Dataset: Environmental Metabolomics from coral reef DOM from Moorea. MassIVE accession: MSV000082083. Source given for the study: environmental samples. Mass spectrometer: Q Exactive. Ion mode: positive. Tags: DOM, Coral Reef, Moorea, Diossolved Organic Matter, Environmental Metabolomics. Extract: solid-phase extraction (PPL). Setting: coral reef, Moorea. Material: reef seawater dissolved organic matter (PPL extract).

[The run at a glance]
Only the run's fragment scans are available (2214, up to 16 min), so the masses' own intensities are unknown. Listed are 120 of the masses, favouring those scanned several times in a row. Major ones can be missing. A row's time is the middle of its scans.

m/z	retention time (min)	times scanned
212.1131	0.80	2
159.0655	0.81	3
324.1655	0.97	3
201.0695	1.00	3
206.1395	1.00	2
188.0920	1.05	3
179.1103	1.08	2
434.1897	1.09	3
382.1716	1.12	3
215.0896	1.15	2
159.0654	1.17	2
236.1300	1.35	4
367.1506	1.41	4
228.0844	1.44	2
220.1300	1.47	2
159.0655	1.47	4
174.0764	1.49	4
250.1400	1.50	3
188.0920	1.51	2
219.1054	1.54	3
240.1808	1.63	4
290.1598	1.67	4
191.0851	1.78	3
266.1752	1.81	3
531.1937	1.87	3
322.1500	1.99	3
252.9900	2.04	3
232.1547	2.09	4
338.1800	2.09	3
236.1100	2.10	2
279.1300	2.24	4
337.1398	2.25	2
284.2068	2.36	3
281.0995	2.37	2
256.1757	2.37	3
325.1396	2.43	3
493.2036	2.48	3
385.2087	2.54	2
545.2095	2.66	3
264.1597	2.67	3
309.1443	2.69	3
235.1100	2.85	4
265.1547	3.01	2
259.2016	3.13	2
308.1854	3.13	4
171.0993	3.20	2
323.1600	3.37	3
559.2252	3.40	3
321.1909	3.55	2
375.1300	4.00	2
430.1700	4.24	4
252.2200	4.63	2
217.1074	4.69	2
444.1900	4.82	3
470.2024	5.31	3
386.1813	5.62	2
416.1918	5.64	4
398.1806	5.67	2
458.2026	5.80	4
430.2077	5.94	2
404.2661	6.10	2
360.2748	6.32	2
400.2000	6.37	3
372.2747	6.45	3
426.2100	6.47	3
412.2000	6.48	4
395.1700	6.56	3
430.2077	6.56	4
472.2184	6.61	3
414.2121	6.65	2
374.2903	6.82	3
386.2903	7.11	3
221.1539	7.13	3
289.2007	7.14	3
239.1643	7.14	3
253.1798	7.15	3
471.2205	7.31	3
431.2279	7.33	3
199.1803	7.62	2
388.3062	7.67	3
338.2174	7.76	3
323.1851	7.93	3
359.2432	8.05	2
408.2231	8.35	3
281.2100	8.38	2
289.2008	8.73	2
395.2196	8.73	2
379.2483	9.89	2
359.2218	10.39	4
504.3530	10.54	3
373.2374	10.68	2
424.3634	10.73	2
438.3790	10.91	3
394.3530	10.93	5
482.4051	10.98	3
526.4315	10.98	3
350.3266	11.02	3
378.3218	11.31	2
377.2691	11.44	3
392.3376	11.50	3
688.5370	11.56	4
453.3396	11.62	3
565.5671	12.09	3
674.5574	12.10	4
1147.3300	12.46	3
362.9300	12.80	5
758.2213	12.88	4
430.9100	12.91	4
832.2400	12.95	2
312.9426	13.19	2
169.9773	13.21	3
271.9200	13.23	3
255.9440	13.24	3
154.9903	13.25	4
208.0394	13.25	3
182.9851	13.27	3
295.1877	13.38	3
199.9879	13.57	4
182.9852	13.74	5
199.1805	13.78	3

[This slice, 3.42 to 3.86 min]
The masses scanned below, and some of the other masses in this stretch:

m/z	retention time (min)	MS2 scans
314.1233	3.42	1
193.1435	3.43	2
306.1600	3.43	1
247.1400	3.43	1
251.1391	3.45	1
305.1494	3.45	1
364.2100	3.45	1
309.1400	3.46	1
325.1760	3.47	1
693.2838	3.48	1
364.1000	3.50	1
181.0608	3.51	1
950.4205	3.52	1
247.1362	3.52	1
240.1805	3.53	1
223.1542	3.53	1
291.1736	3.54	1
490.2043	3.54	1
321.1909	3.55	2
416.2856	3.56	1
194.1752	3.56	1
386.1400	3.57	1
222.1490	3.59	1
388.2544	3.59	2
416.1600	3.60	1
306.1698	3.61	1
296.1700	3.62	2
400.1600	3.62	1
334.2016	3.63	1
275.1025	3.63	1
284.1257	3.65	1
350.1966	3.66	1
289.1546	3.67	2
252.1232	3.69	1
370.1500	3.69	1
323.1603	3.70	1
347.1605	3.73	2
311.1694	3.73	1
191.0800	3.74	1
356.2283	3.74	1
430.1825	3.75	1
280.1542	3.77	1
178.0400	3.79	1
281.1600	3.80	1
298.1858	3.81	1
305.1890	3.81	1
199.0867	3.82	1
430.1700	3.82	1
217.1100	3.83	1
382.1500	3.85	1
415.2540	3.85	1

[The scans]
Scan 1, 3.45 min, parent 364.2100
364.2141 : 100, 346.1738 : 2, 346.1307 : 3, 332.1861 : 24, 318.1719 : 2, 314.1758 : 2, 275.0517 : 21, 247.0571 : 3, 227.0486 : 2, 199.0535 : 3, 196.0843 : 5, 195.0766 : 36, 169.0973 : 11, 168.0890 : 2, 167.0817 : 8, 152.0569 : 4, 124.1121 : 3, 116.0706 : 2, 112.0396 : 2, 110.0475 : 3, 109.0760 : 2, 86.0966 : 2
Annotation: By mass alone: 169.0973 C8H13N2O2+, 124.1121 C8H14N+, 116.0706 C5H10NO2+, 109.0760 C6H9N2+, 86.0966 C5H12N+.

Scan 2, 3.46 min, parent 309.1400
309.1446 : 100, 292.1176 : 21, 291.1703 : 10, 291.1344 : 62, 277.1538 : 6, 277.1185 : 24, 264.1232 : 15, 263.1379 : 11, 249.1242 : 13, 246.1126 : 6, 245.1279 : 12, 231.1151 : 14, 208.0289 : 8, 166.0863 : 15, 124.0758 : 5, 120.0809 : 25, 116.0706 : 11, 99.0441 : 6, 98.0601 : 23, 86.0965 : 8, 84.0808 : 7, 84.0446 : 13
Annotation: Likely metal adduct ion. (p = 0.57)

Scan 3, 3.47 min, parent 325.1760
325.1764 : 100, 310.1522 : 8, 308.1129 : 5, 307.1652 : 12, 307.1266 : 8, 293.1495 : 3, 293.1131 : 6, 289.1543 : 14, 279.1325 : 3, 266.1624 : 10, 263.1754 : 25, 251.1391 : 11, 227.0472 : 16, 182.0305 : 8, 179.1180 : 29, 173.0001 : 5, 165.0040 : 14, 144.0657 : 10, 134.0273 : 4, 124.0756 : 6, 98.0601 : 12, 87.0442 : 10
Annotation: Best ion formula, uncertain: C16H25N2O5+. A better scan would help confirm this. (p = 0.89).
Peak assignments:
325.1764: precursor
310.1522: C15H22N2O5+•
307.1652: C16H23N2O4+ (H2O lost)
293.1495: C15H21N2O4+ (CH4O lost)
289.1543: C16H21N2O3+ (2 H2O lost)
266.1624: C14H22N2O3+•
263.1754: C15H23N2O2+ (CH2O3 lost)
251.1391: C13H19N2O3+ (C3H6O2 lost)
179.1180: C10H15N2O+ (C6H10O4 lost)
144.0657: C6H10NO3+ (C10H15NO2 lost)
124.0756: C7H10NO+
98.0601: C5H8NO+
87.0442: C4H7O2+

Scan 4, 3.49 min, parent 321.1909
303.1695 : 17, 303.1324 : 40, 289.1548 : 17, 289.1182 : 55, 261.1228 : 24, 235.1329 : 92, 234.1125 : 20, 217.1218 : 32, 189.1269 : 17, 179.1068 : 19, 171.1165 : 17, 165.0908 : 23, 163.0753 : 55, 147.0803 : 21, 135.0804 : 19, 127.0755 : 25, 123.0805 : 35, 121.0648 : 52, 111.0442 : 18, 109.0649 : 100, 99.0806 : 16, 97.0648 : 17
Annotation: By mass alone: 127.0755 C7H11O2+, 121.0648 C8H9O+, 111.0442 C6H7O2+, 109.0649 C7H9O+, 99.0806 C6H11O+, 97.0648 C6H9O+.

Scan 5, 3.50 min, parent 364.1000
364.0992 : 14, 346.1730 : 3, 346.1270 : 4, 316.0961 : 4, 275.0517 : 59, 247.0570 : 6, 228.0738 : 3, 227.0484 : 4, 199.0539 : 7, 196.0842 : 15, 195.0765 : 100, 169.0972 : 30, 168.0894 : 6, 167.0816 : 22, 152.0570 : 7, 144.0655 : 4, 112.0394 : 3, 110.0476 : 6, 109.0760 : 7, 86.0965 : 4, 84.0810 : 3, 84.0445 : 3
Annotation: By mass alone: 169.0972 C8H13N2O2+, 167.0816 C8H11N2O2+, 109.0760 C6H9N2+. Candidate ion formulas, none certain: C13H22N3O5S2+, score 0.24.

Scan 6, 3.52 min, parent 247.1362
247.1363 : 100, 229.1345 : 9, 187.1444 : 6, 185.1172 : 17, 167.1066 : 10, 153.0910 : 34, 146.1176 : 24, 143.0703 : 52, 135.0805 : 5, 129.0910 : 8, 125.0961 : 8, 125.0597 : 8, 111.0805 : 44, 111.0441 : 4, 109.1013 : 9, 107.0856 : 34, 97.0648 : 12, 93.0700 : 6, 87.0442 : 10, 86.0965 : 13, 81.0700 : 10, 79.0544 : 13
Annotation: By mass alone: 143.0703 C7H11O3+, 129.0910 C7H13O2+, 125.0961 C8H13O+, 111.0805 C7H11O+, 109.1013 C8H13+, 97.0648 C6H9O+, 87.0442 C4H7O2+, 81.0700 C6H9+.

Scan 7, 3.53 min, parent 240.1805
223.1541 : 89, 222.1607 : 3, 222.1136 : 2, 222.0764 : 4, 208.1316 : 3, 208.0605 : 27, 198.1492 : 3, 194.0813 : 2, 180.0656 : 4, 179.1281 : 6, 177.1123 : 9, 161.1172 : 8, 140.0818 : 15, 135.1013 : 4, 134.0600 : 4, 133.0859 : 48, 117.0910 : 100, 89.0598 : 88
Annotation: Neutral losses: NH3 to 223.1541. By mass alone: 140.0818 C6H10N3O+.

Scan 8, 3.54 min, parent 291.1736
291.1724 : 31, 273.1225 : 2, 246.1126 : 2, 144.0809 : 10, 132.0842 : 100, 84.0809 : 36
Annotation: C13H27N2O3S+; most likely C13H26N2O3S as [M+H]+. No structure assigned. (p = 0.99). Class: Carboxylic acids and derivatives.
Peak assignments:
291.1724: precursor
144.0809: C10H10N+
132.0842: C6H14NS+ (C7H13NO3 lost)
84.0809: C5H10N+

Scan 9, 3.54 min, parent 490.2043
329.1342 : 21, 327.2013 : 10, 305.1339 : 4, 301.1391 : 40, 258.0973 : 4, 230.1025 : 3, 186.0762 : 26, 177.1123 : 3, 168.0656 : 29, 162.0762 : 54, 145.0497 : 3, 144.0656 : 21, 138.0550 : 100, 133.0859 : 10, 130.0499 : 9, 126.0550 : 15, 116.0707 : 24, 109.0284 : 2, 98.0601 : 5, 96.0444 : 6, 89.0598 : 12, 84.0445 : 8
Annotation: C20H32N3O11+; most likely C20H31N3O11 as [M+H]+. No structure assigned. (p = 0.90).
Peak assignments:
329.1342: C14H21N2O7+ (C6H11NO4 lost)
305.1339: C12H21N2O7+ (C8H11NO4 lost)
301.1391: C13H21N2O6+ (C7H11NO5 lost)
258.0973: C11H16NO6+
186.0762: C8H12NO4+
168.0656: C8H10NO3+
162.0762: C6H12NO4+
144.0656: C6H10NO3+
138.0550: C7H8NO2+
133.0859: C6H13O3+
130.0499: C5H8NO3+
126.0550: C6H8NO2+
116.0707: C5H10NO2+
98.0601: C5H8NO+
96.0444: C5H6NO+
89.0598: C4H9O2+
84.0445: C4H6NO+
Chance of each structure for C20H31N3O11 [M+H]+:
COC(=O)CCC(NC(=O)C(C)NC(=O)C(C)OC1C(O)C2COC(O2)C1NC(C)=O)C(=O)O (in silico) (13%)
other (87%)

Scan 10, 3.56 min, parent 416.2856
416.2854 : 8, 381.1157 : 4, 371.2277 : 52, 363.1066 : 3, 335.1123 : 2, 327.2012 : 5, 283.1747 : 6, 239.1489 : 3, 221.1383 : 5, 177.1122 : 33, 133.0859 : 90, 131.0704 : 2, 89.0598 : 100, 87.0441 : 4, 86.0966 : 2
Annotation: C18H42NO9+; most likely C18H38O9 as [M+NH4]+. No structure assigned. (p = 0.83).
Peak assignments:
416.2854: precursor
371.2277: C16H35O9+ (C2H7N lost)
327.2012: C14H31O8+ (C4H11NO lost)
283.1747: C12H27O7+ (C6H15NO2 lost)
221.1383: C10H21O5+
177.1122: C8H17O4+
133.0859: C6H13O3+
89.0598: C4H9O2+
87.0441: C4H7O2+
Chance of each structure for C18H38O9 [M+NH4]+:
3,6,9,12,15,18,21,24-octaoxahexacosan-1-ol, CCOCCOCCOCCOCCOCCOCCOCCOCCO (41%)
other (59%)

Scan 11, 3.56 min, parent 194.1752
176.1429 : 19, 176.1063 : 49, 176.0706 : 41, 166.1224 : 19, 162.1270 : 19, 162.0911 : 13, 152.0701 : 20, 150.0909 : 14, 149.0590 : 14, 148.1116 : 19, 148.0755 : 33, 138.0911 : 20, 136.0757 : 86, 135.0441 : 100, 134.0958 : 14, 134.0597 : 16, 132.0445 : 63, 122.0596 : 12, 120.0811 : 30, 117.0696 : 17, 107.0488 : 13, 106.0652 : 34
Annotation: No annotation.

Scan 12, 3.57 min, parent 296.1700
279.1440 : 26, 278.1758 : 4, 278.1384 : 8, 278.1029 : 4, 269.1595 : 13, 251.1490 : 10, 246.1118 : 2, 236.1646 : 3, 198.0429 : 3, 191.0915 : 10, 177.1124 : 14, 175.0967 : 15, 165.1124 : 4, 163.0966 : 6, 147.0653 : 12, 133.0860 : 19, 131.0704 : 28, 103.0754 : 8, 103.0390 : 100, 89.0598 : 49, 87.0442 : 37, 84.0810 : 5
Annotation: [M+NH4]+ of C12H22O7; best candidate, uncertain: 1,4,7,10,13,16-hexaoxacyclooctadecan-2-one, O=C1COCCOCCOCCOCCOCCO1. (p = 0.65).
Peak assignments:
279.1440: C12H23O7+ (NH3 lost)
269.1595: C11H25O7+ (HCN lost)
251.1490: C11H23O6+ (CH3NO lost)
191.0915: C8H15O5+ (C4H11NO2 lost)
177.1124: C8H17O4+ (C4H9NO3 lost)
175.0967: C8H15O4+ (C4H11NO3 lost)
165.1124: C7H17O4+ (C5H9NO3 lost)
163.0966: C7H15O4+ (C5H11NO3 lost)
147.0653: C6H11O4+ (C6H15NO3 lost)
133.0860: C6H13O3+ (C6H13NO4 lost)
131.0704: C6H11O3+ (C6H15NO4 lost)
103.0754: C5H11O2+ (C7H15NO5 lost)
103.0390: C4H7O3+ (C8H19NO4 lost)
89.0598: C4H9O2+
87.0442: C4H7O2+
Chance of each structure for C12H22O7 [M+NH4]+:
1,4,7,10,13,16-hexaoxacyclooctadecan-2-one, O=C1COCCOCCOCCOCCOCCO1 (65%)
other (35%)

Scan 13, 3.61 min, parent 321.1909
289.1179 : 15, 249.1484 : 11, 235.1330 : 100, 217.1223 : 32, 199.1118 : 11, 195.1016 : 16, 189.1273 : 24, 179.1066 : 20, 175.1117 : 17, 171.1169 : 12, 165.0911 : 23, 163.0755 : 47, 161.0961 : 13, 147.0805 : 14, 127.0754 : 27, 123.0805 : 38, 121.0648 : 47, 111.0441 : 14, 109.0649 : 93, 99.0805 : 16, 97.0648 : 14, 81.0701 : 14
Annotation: Candidate ion formulas, none certain: C15H29O7+, score 0.80. The first would be C15H28O7 as [M+H]+. Under C15H29O7+: assigned product ions: 249.1484 C15H21O3+, 235.1330 C14H19O3+, 217.1223 C14H17O2+, 189.1273 C13H17O+, 175.1117 C12H15O+, 171.1169 C13H15+, 165.0911 C10H13O2+, 163.0755 C10H11O2+, 161.0961 C11H13O+, 147.0805 C10H11O+, 127.0754 C7H11O2+, 123.0805 C8H11O+, 121.0648 C8H9O+, 111.0441 C6H7O2+, 109.0649 C7H9O+, 99.0805 C6H11O+, 97.0648 C6H9O+, 81.0701 C6H9+.

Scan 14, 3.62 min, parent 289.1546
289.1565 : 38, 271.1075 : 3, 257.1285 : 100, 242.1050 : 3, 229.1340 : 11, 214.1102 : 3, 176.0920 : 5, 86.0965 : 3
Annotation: [M+H]+ of C16H20N2O3; best candidate, uncertain: COC(=O)c1ccc(C)cc1C1=NC(C)(C(C)C)C(=O)N1. (p = 0.62).
Peak assignments:
289.1565: precursor
257.1285: C15H17N2O2+ (CH4O lost)
229.1340: C14H17N2O+ (C2H4O2 lost)
Chance of each structure for C16H20N2O3 [M+H]+:
COC(=O)c1ccc(C)cc1C1=NC(C)(C(C)C)C(=O)N1 (62%)
Imazamethabenz methyl (meta), COC(=O)c1cc(C)ccc1C1=NC(C)(C(C)C)C(=O)N1 (16%)
Rollipyrrole, C=CC1=C(C)C(=O)NC1(C=C1NC(=O)C(CC)=C1C)OC (6%)
CCC1=C(C)C(=O)NC1=Cc1[nH]c(C)c(C(=O)OC)c1C (4%)
other (12%)

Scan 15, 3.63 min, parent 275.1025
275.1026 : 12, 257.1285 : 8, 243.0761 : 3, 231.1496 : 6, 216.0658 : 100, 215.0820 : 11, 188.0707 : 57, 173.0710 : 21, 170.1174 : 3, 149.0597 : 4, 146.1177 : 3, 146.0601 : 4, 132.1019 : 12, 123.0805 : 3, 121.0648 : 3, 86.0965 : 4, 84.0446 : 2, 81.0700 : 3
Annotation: Best ion formula, uncertain: C14H15N2O4+. A better scan would help confirm this. (p = 0.77).
Peak assignments:
275.1026: precursor
216.0658: C12H10NO3+ (C2H5NO lost)
215.0820: C12H11N2O2+ (C2H4O2 lost)
188.0707: C11H10NO2+ (C3H5NO2 lost)
173.0710: C10H9N2O+ (C4H6O3 lost)
149.0597: C9H9O2+ (C5H6N2O2 lost)
146.0601: C9H8NO+ (C5H7NO3 lost)

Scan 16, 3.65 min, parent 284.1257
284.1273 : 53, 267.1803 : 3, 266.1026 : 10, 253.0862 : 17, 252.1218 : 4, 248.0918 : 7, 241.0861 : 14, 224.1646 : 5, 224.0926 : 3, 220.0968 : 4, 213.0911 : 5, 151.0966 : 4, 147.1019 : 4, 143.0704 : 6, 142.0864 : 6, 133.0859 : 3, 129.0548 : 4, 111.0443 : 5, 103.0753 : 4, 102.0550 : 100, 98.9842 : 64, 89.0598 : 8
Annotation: Composition C15H19NNaO3+; not identified further. Another ion of the same compound would help confirm this. (p = 0.94).
Peak assignments:
284.1273: precursor
220.0968: C12H14NO3+ (C3H5Na lost)
213.0911: C14H13O2+
143.0704: C7H11O3+ (C8H8NNa lost)
142.0864: C7H12NO2+ (C8H7NaO lost)
129.0548: C6H9O3+ (C9H10NNa lost)
111.0443: C6H7O2+ (C9H12NNaO lost)
102.0550: C4H8NO2+ (C11H11NaO lost)

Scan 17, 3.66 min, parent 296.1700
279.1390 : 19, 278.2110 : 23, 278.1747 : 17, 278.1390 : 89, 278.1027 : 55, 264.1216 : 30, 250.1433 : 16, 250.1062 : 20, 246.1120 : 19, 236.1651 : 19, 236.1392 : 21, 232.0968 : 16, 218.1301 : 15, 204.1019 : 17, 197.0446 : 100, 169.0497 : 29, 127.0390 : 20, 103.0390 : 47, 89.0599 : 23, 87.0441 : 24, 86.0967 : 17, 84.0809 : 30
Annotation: Best ion formula, uncertain: C12H26NO7+. A better scan would help confirm this.

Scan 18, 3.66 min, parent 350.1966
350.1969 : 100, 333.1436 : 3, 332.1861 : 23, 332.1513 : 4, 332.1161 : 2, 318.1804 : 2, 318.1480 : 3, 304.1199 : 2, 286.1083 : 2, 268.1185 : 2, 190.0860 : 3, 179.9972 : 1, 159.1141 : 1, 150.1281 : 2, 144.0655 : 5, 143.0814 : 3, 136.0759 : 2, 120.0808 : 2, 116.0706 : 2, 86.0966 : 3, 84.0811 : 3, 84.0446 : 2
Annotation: Best ion formula, uncertain: C19H28NO5+. (p = 0.86).
Peak assignments:
350.1969: precursor
332.1861: C19H26NO4+ (H2O lost)
268.1185: C13H18NO5+ (C6H10 lost)
190.0860: C11H12NO2+ (C8H16O3 lost)
150.1281: C10H16N+
144.0655: C6H10NO3+
136.0759: C8H10NO+
120.0808: C8H10N+
116.0706: C5H10NO2+
86.0966: C5H12N+
84.0811: C5H10N+
84.0446: C4H6NO+

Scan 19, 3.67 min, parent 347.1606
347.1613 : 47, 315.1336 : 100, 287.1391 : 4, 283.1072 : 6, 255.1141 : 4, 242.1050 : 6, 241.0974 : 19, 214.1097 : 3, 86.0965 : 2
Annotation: [M+H]+ of C18H22N2O5; a weak lead is COc1cc(-c2nc3c(n2O)C(=O)CC(C)(C)C3)cc(OC)c1OC or something close to it. (p = 0.52).
Peak assignments:
347.1613: precursor
315.1336: C17H19N2O4+ (CH4O lost)
287.1391: C16H19N2O3+ (C2H4O2 lost)
283.1072: C16H15N2O3+
241.0974: C14H13N2O2+ (C4H10O3 lost)

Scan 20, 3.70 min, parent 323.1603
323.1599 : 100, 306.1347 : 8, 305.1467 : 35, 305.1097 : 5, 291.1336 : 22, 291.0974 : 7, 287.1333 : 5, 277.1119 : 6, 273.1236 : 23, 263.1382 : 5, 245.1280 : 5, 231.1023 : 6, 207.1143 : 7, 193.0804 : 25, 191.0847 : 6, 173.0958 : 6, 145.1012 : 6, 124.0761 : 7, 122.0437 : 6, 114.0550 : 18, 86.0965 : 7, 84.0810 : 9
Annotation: Best ion formula, uncertain: C16H23N2O5+. (p = 0.81).
Peak assignments:
323.1599: precursor
306.1347: C16H20NO5+ (NH3 lost)
291.1336: C15H19N2O4+ (CH4O lost)
273.1236: C15H17N2O3+
263.1382: C14H19N2O3+ (C2H4O2 lost)
245.1280: C14H17N2O2+ (C2H6O3 lost)
231.1023: C14H15O3+ (C2H8N2O2 lost)
191.0847: C15H11+
173.0958: C12H13O+ (C4H10N2O4 lost)
145.1012: C11H13+ (C5H10N2O5 lost)
124.0761: C7H10NO+ (C9H13NO4 lost)
114.0550: C5H8NO2+
86.0965: C5H12N+
84.0810: C5H10N+

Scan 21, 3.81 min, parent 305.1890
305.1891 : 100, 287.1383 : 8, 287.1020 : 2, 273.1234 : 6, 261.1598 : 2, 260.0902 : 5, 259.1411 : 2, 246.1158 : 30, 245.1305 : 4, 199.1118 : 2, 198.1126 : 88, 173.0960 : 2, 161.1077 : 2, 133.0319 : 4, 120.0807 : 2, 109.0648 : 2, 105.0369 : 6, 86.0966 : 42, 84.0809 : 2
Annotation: Neutral losses: C3H9N to 246.1158. By mass alone: 86.0966 C5H12N+.

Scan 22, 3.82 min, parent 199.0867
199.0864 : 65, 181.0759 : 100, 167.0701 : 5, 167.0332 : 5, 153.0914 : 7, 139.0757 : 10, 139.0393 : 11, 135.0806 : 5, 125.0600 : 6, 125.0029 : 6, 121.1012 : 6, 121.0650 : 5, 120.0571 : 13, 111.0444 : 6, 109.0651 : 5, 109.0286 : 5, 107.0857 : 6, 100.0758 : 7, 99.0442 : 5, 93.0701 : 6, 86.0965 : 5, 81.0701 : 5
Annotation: C12H11N2O+; most likely C12H10N2O as [M+H]+. No structure assigned. (p = 0.99).
Peak assignments:
199.0864: precursor
181.0759: C12H9N2+ (H2O lost)
121.0650: C8H9O+ (C4H2N2 lost)
120.0571: C8H8O+•

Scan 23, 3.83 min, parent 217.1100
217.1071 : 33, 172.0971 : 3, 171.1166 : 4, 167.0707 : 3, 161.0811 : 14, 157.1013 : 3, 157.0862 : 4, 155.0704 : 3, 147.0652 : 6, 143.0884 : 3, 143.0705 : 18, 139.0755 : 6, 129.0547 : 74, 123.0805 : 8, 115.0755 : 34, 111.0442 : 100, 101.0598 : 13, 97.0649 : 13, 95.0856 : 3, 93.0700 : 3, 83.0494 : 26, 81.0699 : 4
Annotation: C10H17O5+; most likely C10H16O5 as [M+H]+. No structure assigned. (p = 0.72).
Peak assignments:
217.1071: precursor
161.0811: C7H13O4+ (C3H4O lost)
147.0652: C6H11O4+ (C4H6O lost)
143.0705: C7H11O3+ (C3H6O2 lost)
139.0755: C8H11O2+ (C2H6O3 lost)
129.0547: C6H9O3+ (C4H8O2 lost)
123.0805: C8H11O+ (C2H6O4 lost)
115.0755: C6H11O2+ (C4H6O3 lost)
111.0442: C6H7O2+ (C4H10O3 lost)
101.0598: C5H9O2+ (C5H8O3 lost)
97.0649: C6H9O+ (C4H8O4 lost)
83.0494: C5H7O+ (C5H10O4 lost)

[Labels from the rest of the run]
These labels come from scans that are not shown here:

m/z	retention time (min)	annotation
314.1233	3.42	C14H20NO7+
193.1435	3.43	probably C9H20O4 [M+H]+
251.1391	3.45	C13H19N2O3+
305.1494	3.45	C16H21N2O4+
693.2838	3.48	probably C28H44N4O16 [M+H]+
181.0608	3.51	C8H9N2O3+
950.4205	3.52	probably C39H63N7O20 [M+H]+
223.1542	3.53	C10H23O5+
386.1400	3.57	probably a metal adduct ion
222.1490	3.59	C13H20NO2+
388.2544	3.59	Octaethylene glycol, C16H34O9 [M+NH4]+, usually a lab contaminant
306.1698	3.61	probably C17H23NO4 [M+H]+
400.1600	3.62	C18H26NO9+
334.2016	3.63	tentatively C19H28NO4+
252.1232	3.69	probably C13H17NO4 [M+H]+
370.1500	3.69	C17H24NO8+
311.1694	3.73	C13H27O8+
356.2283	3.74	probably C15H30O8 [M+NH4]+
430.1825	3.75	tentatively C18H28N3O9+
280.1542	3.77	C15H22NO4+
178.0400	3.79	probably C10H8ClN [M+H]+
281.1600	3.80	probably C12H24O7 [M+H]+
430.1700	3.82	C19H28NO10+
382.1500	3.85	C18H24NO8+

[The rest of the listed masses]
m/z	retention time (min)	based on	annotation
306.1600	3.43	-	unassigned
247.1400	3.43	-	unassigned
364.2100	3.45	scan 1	unassigned
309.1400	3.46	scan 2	probably a metal adduct ion
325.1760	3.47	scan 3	tentatively C16H25N2O5+
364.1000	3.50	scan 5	unassigned
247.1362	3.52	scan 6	unassigned
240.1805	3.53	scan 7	unassigned
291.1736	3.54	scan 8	probably C13H26N2O3S [M+H]+
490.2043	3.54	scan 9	probably C20H31N3O11 [M+H]+
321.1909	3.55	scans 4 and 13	unassigned
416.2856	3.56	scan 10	probably C18H38O9 [M+NH4]+, in a PEG-type series, so probably a contaminant
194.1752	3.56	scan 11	unassigned
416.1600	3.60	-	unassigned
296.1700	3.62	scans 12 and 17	tentatively 1,4,7,10,13,16-hexaoxacyclooctadecan-2-one, C12H22O7 [M+NH4]+, usually a lab contaminant
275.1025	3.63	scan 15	tentatively C14H15N2O4+
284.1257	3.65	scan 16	probably C15H19NNaO3+
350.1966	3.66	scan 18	tentatively C19H28NO5+
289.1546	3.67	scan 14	tentatively COC(=O)c1ccc(C)cc1C1=NC(C)(C(C)C)C(=O)N1, C16H20N2O3 [M+H]+
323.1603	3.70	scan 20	tentatively C16H23N2O5+
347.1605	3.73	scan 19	tentatively COc1cc(-c2nc3c(n2O)C(=O)CC(C)(C)C3)cc(OC)c1OC or an isomer, C18H22N2O5 [M+H]+
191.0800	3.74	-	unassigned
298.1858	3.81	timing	probably [M+NH4]+ of the molecule that gives 281.1600 (C12H24O7)
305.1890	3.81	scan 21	unassigned
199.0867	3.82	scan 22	probably C12H10N2O [M+H]+
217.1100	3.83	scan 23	probably C10H16O5 [M+H]+
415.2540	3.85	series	likely a PEG-type polymer or detergent, one of a series with steps of C2H4O

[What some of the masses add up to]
- At 3.80 min, 2 masses probably come from one molecule, C12H24O7: 281.1600 [M+H]+ and 298.1858 [M+NH4]+.